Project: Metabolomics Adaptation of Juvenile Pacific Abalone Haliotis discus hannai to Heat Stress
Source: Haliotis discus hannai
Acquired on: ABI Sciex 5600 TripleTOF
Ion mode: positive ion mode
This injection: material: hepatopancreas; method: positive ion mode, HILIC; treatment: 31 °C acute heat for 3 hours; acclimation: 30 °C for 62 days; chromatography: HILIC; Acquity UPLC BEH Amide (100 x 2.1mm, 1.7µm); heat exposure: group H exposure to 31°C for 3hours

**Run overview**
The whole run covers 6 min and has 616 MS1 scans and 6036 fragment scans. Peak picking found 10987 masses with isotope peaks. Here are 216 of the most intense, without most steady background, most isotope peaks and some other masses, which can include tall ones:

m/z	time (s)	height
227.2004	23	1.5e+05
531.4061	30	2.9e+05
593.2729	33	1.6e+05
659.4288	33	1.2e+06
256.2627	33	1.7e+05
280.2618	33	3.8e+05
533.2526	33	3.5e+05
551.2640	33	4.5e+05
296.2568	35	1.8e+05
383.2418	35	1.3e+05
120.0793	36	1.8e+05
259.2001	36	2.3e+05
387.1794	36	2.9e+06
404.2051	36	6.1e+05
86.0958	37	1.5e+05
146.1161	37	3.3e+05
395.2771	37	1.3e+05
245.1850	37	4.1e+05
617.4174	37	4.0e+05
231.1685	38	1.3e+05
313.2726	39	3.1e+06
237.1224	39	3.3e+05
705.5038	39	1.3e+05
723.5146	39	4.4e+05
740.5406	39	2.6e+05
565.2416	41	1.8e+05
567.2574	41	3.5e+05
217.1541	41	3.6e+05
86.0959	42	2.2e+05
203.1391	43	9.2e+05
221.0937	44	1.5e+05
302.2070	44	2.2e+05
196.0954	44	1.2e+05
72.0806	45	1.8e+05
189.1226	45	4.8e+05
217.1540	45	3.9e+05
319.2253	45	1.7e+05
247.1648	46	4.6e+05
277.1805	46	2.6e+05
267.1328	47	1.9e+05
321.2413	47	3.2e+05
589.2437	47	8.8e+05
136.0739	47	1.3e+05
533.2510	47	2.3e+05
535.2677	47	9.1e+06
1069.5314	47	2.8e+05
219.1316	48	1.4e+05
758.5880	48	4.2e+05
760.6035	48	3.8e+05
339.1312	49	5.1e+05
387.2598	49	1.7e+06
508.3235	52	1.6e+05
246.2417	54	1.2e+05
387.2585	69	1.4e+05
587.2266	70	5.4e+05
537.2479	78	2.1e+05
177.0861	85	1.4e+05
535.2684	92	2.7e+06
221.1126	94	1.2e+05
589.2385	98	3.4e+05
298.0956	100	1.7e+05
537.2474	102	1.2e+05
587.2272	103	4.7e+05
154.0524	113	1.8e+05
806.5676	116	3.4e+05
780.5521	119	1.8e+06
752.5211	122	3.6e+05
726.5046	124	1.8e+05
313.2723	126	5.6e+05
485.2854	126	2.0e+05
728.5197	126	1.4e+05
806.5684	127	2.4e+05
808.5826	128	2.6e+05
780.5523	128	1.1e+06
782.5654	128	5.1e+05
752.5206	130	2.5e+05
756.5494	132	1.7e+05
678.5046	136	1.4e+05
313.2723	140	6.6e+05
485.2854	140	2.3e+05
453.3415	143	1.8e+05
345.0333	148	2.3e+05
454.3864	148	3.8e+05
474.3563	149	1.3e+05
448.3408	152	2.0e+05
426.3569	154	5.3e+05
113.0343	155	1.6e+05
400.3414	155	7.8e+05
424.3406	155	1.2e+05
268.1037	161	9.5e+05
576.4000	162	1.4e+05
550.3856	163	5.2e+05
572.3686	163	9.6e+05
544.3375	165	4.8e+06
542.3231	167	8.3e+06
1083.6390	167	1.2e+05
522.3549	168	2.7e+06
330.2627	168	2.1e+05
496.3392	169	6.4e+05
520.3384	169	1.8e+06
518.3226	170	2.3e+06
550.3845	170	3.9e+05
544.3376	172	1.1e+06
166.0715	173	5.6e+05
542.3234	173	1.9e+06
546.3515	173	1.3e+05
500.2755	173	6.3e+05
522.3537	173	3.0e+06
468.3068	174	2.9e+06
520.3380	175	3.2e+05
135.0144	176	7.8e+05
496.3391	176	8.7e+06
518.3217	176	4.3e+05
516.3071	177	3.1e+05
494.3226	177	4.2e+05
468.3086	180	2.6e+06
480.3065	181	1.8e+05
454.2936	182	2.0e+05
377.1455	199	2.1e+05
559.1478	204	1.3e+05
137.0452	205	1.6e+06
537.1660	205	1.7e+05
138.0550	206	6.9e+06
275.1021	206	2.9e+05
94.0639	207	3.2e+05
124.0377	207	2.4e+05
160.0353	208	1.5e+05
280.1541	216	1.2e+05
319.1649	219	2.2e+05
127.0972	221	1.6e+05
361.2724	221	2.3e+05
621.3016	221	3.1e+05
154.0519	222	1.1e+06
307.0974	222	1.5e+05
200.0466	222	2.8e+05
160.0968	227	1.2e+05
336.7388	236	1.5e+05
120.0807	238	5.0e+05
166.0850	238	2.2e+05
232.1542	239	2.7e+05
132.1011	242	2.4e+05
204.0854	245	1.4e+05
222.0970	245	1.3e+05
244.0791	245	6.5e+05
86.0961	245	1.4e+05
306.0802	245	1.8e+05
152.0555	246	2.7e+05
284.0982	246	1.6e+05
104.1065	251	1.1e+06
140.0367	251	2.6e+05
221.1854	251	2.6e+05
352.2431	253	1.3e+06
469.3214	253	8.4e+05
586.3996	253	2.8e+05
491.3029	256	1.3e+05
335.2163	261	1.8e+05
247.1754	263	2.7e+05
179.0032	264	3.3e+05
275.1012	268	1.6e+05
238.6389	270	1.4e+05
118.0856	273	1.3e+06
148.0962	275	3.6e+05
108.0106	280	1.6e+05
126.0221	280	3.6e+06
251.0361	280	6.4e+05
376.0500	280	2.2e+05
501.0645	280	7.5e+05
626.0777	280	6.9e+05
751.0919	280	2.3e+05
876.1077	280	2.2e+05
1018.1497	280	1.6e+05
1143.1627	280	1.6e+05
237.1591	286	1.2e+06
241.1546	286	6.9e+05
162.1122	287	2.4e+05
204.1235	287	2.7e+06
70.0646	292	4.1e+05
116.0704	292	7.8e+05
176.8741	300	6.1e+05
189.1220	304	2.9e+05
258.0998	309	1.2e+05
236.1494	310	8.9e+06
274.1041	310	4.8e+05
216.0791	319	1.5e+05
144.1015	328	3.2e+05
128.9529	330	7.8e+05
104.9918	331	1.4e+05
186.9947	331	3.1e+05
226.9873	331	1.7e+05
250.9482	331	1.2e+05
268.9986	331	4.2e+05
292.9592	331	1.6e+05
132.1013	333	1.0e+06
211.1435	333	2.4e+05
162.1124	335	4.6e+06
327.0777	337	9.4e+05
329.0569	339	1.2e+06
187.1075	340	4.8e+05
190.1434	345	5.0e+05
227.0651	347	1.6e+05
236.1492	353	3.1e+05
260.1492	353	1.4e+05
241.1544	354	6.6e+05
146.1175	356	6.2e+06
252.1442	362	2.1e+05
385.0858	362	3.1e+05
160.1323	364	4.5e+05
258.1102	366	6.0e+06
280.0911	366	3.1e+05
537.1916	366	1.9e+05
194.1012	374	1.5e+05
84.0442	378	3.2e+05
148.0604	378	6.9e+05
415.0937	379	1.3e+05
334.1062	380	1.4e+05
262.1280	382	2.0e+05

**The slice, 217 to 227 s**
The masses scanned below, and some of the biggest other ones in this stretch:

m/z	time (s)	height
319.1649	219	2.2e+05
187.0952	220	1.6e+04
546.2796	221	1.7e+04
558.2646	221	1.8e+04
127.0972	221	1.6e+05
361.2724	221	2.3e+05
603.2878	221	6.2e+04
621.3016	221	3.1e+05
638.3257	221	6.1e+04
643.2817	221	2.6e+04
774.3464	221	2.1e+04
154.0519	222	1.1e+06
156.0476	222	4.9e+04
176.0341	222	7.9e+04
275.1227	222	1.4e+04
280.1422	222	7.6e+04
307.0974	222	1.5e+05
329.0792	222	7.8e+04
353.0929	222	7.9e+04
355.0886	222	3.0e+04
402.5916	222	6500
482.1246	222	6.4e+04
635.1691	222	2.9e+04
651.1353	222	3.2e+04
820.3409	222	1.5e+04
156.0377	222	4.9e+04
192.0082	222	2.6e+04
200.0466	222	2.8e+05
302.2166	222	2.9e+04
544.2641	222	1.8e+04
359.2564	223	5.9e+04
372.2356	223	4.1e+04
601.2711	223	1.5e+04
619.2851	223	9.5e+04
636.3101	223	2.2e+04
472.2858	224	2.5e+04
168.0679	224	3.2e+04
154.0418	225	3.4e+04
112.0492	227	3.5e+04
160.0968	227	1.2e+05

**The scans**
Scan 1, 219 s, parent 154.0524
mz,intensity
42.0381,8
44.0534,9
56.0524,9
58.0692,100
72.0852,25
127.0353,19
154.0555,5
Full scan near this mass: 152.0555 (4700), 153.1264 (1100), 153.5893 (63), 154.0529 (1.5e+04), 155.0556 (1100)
Ion formula probably C4H12NO3S+. This spectrum alone may not be enough to confirm it. Some main peaks are unassigned, so the spectrum may be mixed.

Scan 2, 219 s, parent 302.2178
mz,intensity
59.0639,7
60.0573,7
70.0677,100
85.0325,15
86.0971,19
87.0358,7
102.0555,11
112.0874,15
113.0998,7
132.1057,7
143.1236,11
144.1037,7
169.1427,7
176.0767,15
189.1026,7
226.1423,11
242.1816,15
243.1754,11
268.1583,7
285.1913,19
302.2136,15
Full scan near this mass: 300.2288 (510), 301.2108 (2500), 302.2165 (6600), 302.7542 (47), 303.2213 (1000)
Composition C13H28N5O3+; not identified further. A better scan would help confirm this. Some main peaks are unassigned, so the spectrum may be mixed.

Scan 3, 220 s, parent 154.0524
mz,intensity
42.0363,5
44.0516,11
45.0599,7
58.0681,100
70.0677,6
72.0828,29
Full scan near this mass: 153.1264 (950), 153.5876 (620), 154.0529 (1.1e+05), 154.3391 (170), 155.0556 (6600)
Ion C4H12NO3S+, likely [M+H]+ of C4H11NO3S; structure open. Some main peaks are unassigned, so the spectrum may be mixed.

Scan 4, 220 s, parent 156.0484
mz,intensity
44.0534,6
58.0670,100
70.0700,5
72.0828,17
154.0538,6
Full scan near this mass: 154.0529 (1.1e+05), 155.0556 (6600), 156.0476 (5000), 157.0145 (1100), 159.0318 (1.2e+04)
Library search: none. Tentative formulas, best first: C7H10NOS+, score 0.27. Fragments with one fitting formula: 58.0670 C3H8N+.

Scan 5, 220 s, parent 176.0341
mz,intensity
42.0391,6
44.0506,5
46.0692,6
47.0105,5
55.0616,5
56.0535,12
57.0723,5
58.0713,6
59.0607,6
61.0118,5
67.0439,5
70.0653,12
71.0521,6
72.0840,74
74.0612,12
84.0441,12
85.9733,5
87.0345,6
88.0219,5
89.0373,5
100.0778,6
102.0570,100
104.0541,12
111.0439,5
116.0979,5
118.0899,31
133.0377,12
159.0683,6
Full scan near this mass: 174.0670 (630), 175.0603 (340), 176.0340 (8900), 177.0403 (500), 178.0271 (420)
Appears at about the same time as scan 3, and the two masses fit one molecule, C4H11NO3S, as [M+H]+ there and [M+Na]+ here. Tentatively 2-(Dimethylamino)ethanesulfonic acid, CN(C)CCS(=O)(=O)O (C4H11NO3S, [M+Na]+). Another ion of the same compound would help confirm this. Confidence 0.70.
Peak assignments:
- 44.0506 C2H6N+
- 61.0118 C2H5S+
- 70.0653 C4H8N+
- 74.0612 C3H8NO+
- 88.0219 C3H6NS+
- 102.0570 C4H8NO2+
- 111.0439 C4H8NaO2+

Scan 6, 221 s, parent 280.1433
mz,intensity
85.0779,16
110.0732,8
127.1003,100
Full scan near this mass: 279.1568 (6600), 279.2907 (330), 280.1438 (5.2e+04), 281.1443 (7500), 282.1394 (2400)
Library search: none. Tentative formulas, best first: C17H18N3O+, score 0.89. The first would be C17H17N3O as [M+H]+. Fragments with one fitting formula: 85.0779 C4H9N2+.

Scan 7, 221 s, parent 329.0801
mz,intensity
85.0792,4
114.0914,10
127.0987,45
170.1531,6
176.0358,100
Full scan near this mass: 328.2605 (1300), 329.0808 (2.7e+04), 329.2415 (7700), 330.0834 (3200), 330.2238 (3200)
Appears at about the same time as scan 5, and the two masses fit one molecule, C4H11NO3S, as [M+Na]+ there and [2M+Na]+ here. Tentatively 2-(Dimethylamino)ethanesulfonic acid, CN(C)CCS(=O)(=O)O (C4H11NO3S, [2M+Na]+). Another ion of the same compound would help confirm this. Confidence 0.70.
Peak assignments:
- 114.0914 C6H12NO+
- 176.0358 C4H11NNaO3S+

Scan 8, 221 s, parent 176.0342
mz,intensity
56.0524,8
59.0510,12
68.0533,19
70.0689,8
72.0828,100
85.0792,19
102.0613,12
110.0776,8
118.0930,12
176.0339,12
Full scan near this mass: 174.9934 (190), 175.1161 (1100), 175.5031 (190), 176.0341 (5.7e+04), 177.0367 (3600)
Appears at about the same time as scan 3, and the two masses fit one molecule, C4H11NO3S, as [M+H]+ there and [M+Na]+ here. Tentatively 2-(Dimethylamino)ethanesulfonic acid, CN(C)CCS(=O)(=O)O (C4H11NO3S, [M+Na]+). Confidence 0.70. Class: Organic sulfonic acids and derivatives. Another ion of the same compound would help confirm this.
Peak assignments:
- 59.0510 C3H7O+
- 72.0828 C4H10N+

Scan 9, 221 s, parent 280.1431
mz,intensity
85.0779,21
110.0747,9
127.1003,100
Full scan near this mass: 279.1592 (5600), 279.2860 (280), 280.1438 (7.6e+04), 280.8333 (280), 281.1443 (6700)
C17H18N3O+ fits the precursor's mass; [M+H]+ of C17H17N3O. Structure not assigned.
Peak assignments:
- 85.0779 C4H9N2+

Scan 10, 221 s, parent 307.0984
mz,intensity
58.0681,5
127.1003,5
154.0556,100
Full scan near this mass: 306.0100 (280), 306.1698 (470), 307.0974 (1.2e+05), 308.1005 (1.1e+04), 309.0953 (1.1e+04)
Comes out with scan 5, and the two masses fit one molecule, C4H11NO3S, as [M+Na]+ there and [2M+H]+ here. Tentatively 2-(Dimethylamino)ethanesulfonic acid, CN(C)CCS(=O)(=O)O (C4H11NO3S, [2M+H]+). Confidence 0.70. Class: Organic sulfonic acids and derivatives. Another ion of the same compound would help confirm this.
Peak assignments:
- 154.0556 C4H12NO3S+

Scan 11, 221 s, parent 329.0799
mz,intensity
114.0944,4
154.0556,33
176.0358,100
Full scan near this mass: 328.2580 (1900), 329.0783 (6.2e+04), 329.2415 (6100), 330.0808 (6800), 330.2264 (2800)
Elutes with scan 5, and the two masses fit one molecule, C4H11NO3S, as [M+Na]+ there and [2M+Na]+ here. Tentatively 2-(Dimethylamino)ethanesulfonic acid, CN(C)CCS(=O)(=O)O (C4H11NO3S, [2M+Na]+). Confidence 0.70. Class: Organic sulfonic acids and derivatives. Another ion of the same compound would help confirm this.
Peak assignments:
- 154.0556 C4H12NO3S+
- 176.0358 C4H11NNaO3S+

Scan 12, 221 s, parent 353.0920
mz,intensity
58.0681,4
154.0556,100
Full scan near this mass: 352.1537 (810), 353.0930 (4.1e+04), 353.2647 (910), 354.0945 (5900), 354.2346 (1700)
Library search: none. Tentative formulas, best first: C13H22ClN2O5S+, score 0.10.

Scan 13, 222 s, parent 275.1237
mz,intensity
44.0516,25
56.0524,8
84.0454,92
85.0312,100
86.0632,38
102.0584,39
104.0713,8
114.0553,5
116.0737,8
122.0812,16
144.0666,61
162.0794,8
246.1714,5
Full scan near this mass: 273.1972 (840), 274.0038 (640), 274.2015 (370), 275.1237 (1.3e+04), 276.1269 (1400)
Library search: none. No confident formula. Fragments with one fitting formula: 122.0812 C4H12NO3+, 104.0713 C4H10NO2+, 84.0454 C4H6NO+. Possible markers: 84.0454 (glutamate or glutamine fragment).

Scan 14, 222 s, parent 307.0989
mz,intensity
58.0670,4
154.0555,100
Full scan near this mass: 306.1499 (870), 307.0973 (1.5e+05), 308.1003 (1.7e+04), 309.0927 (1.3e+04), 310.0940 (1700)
Comes out with scan 5, and the two masses fit one molecule, C4H11NO3S, as [M+Na]+ there and [2M+H]+ here. Tentatively 2-(Dimethylamino)ethanesulfonic acid, CN(C)CCS(=O)(=O)O (C4H11NO3S, [2M+H]+). Confidence 0.70. Class: Organic sulfonic acids and derivatives. Another ion of the same compound would help confirm this.
Peak assignments:
- 58.0670 C3H8N+
- 154.0555 C4H12NO3S+

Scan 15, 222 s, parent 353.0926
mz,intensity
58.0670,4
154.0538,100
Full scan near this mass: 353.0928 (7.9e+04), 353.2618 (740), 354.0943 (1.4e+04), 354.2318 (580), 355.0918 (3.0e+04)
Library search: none. Tentative formulas, best first: C13H22ClN2O5S+, score 0.19.

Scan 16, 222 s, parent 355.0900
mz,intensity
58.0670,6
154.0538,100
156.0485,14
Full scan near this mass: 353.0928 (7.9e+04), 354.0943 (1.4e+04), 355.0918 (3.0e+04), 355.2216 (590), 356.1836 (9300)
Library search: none. Tentative formulas, best first: C16H14F3N2O4+, score 0.15. Fragments with one fitting formula: 58.0670 C3H8N+.

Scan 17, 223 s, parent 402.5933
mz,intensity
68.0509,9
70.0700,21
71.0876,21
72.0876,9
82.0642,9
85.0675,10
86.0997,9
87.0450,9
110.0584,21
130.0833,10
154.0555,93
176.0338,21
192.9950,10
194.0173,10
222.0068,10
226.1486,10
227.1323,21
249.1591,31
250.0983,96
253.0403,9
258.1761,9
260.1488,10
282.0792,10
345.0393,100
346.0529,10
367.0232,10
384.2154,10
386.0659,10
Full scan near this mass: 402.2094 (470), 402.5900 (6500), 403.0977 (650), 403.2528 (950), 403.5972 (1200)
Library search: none. No confident formula. Fragments with one fitting formula: 87.0450 C4H7O2+, 71.0876 C5H11+, 68.0509 C4H6N+.

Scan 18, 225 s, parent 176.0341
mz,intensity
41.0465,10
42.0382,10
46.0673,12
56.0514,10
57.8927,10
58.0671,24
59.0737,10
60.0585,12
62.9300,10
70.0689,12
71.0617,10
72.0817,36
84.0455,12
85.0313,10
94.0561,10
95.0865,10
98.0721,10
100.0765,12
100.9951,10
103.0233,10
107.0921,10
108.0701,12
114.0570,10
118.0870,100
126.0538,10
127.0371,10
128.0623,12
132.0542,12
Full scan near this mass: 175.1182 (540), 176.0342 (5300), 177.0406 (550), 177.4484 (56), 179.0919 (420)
Comes out with scan 3, and together they fit one molecule, C4H11NO3S, as [M+H]+ there and [M+Na]+ here. That would make the ion C4H11NNaO3S+.

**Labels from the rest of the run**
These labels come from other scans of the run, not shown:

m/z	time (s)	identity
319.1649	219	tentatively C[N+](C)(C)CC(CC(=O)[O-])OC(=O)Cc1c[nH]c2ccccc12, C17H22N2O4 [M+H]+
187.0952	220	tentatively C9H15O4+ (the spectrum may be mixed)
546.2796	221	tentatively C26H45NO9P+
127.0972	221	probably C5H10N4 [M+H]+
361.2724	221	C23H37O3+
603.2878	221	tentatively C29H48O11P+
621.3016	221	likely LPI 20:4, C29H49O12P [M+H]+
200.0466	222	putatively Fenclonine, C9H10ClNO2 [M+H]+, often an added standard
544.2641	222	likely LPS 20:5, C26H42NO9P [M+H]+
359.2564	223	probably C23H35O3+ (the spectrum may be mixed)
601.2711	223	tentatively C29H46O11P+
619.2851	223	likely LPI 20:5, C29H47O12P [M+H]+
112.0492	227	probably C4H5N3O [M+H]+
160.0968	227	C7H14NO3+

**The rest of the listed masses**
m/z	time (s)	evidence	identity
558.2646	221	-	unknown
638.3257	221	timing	probably [M+NH4]+ of the molecule that gives 621.3016 (likely LPI 20:4)
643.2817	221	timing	probably [M+Na]+ of the molecule that gives 621.3016 (likely LPI 20:4)
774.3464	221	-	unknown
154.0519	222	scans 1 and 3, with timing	probably [M+H]+ of the molecule that gives 176.0341 (tentatively 2-(Dimethylamino)ethanesulfonic acid), usually a lab contaminant
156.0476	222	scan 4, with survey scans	probably an isotope peak of 154.0519
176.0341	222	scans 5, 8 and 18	tentatively 2-(Dimethylamino)ethanesulfonic acid, C4H11NO3S [M+Na]+, usually a lab contaminant
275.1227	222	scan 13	unknown
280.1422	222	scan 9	probably C17H17N3O [M+H]+
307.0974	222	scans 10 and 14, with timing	probably [2M+H]+ of the molecule that gives 176.0341 (tentatively 2-(Dimethylamino)ethanesulfonic acid), usually a lab contaminant
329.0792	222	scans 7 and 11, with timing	probably [2M+Na]+ of the molecule that gives 176.0341 (tentatively 2-(Dimethylamino)ethanesulfonic acid), usually a lab contaminant
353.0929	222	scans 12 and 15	unknown
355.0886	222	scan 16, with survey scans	probably an isotope peak of 353.0929
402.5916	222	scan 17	unknown
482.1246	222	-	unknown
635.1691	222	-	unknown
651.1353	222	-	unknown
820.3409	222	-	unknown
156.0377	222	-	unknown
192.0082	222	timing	probably [M+K]+ of the molecule that gives 176.0341 (tentatively 2-(Dimethylamino)ethanesulfonic acid), usually a lab contaminant
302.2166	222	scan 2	probably C13H28N5O3+ (the spectrum may be mixed)
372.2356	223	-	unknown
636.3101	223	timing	probably [M+NH4]+ of the molecule that gives 619.2851 (likely LPI 20:5)
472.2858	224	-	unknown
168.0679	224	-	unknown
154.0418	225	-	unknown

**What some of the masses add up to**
- At 221 s, 3 masses probably come from one molecule, likely LPI 20:4 (C29H49O12P): 621.3016 [M+H]+, 643.2817 [M+Na]+ and 638.3257 [M+NH4]+.
- At 222 s, 5 masses probably come from one molecule, tentatively 2-(Dimethylamino)ethanesulfonic acid (C4H11NO3S), usually a lab contaminant: 176.0341 [M+Na]+, 154.0519 [M+H]+, 192.0082 [M+K]+, 307.0974 [2M+H]+ and 329.0792 [2M+Na]+.
- At 223 s, 2 masses probably come from one molecule, likely LPI 20:5 (C29H47O12P): 619.2851 [M+H]+ and 636.3101 [M+NH4]+.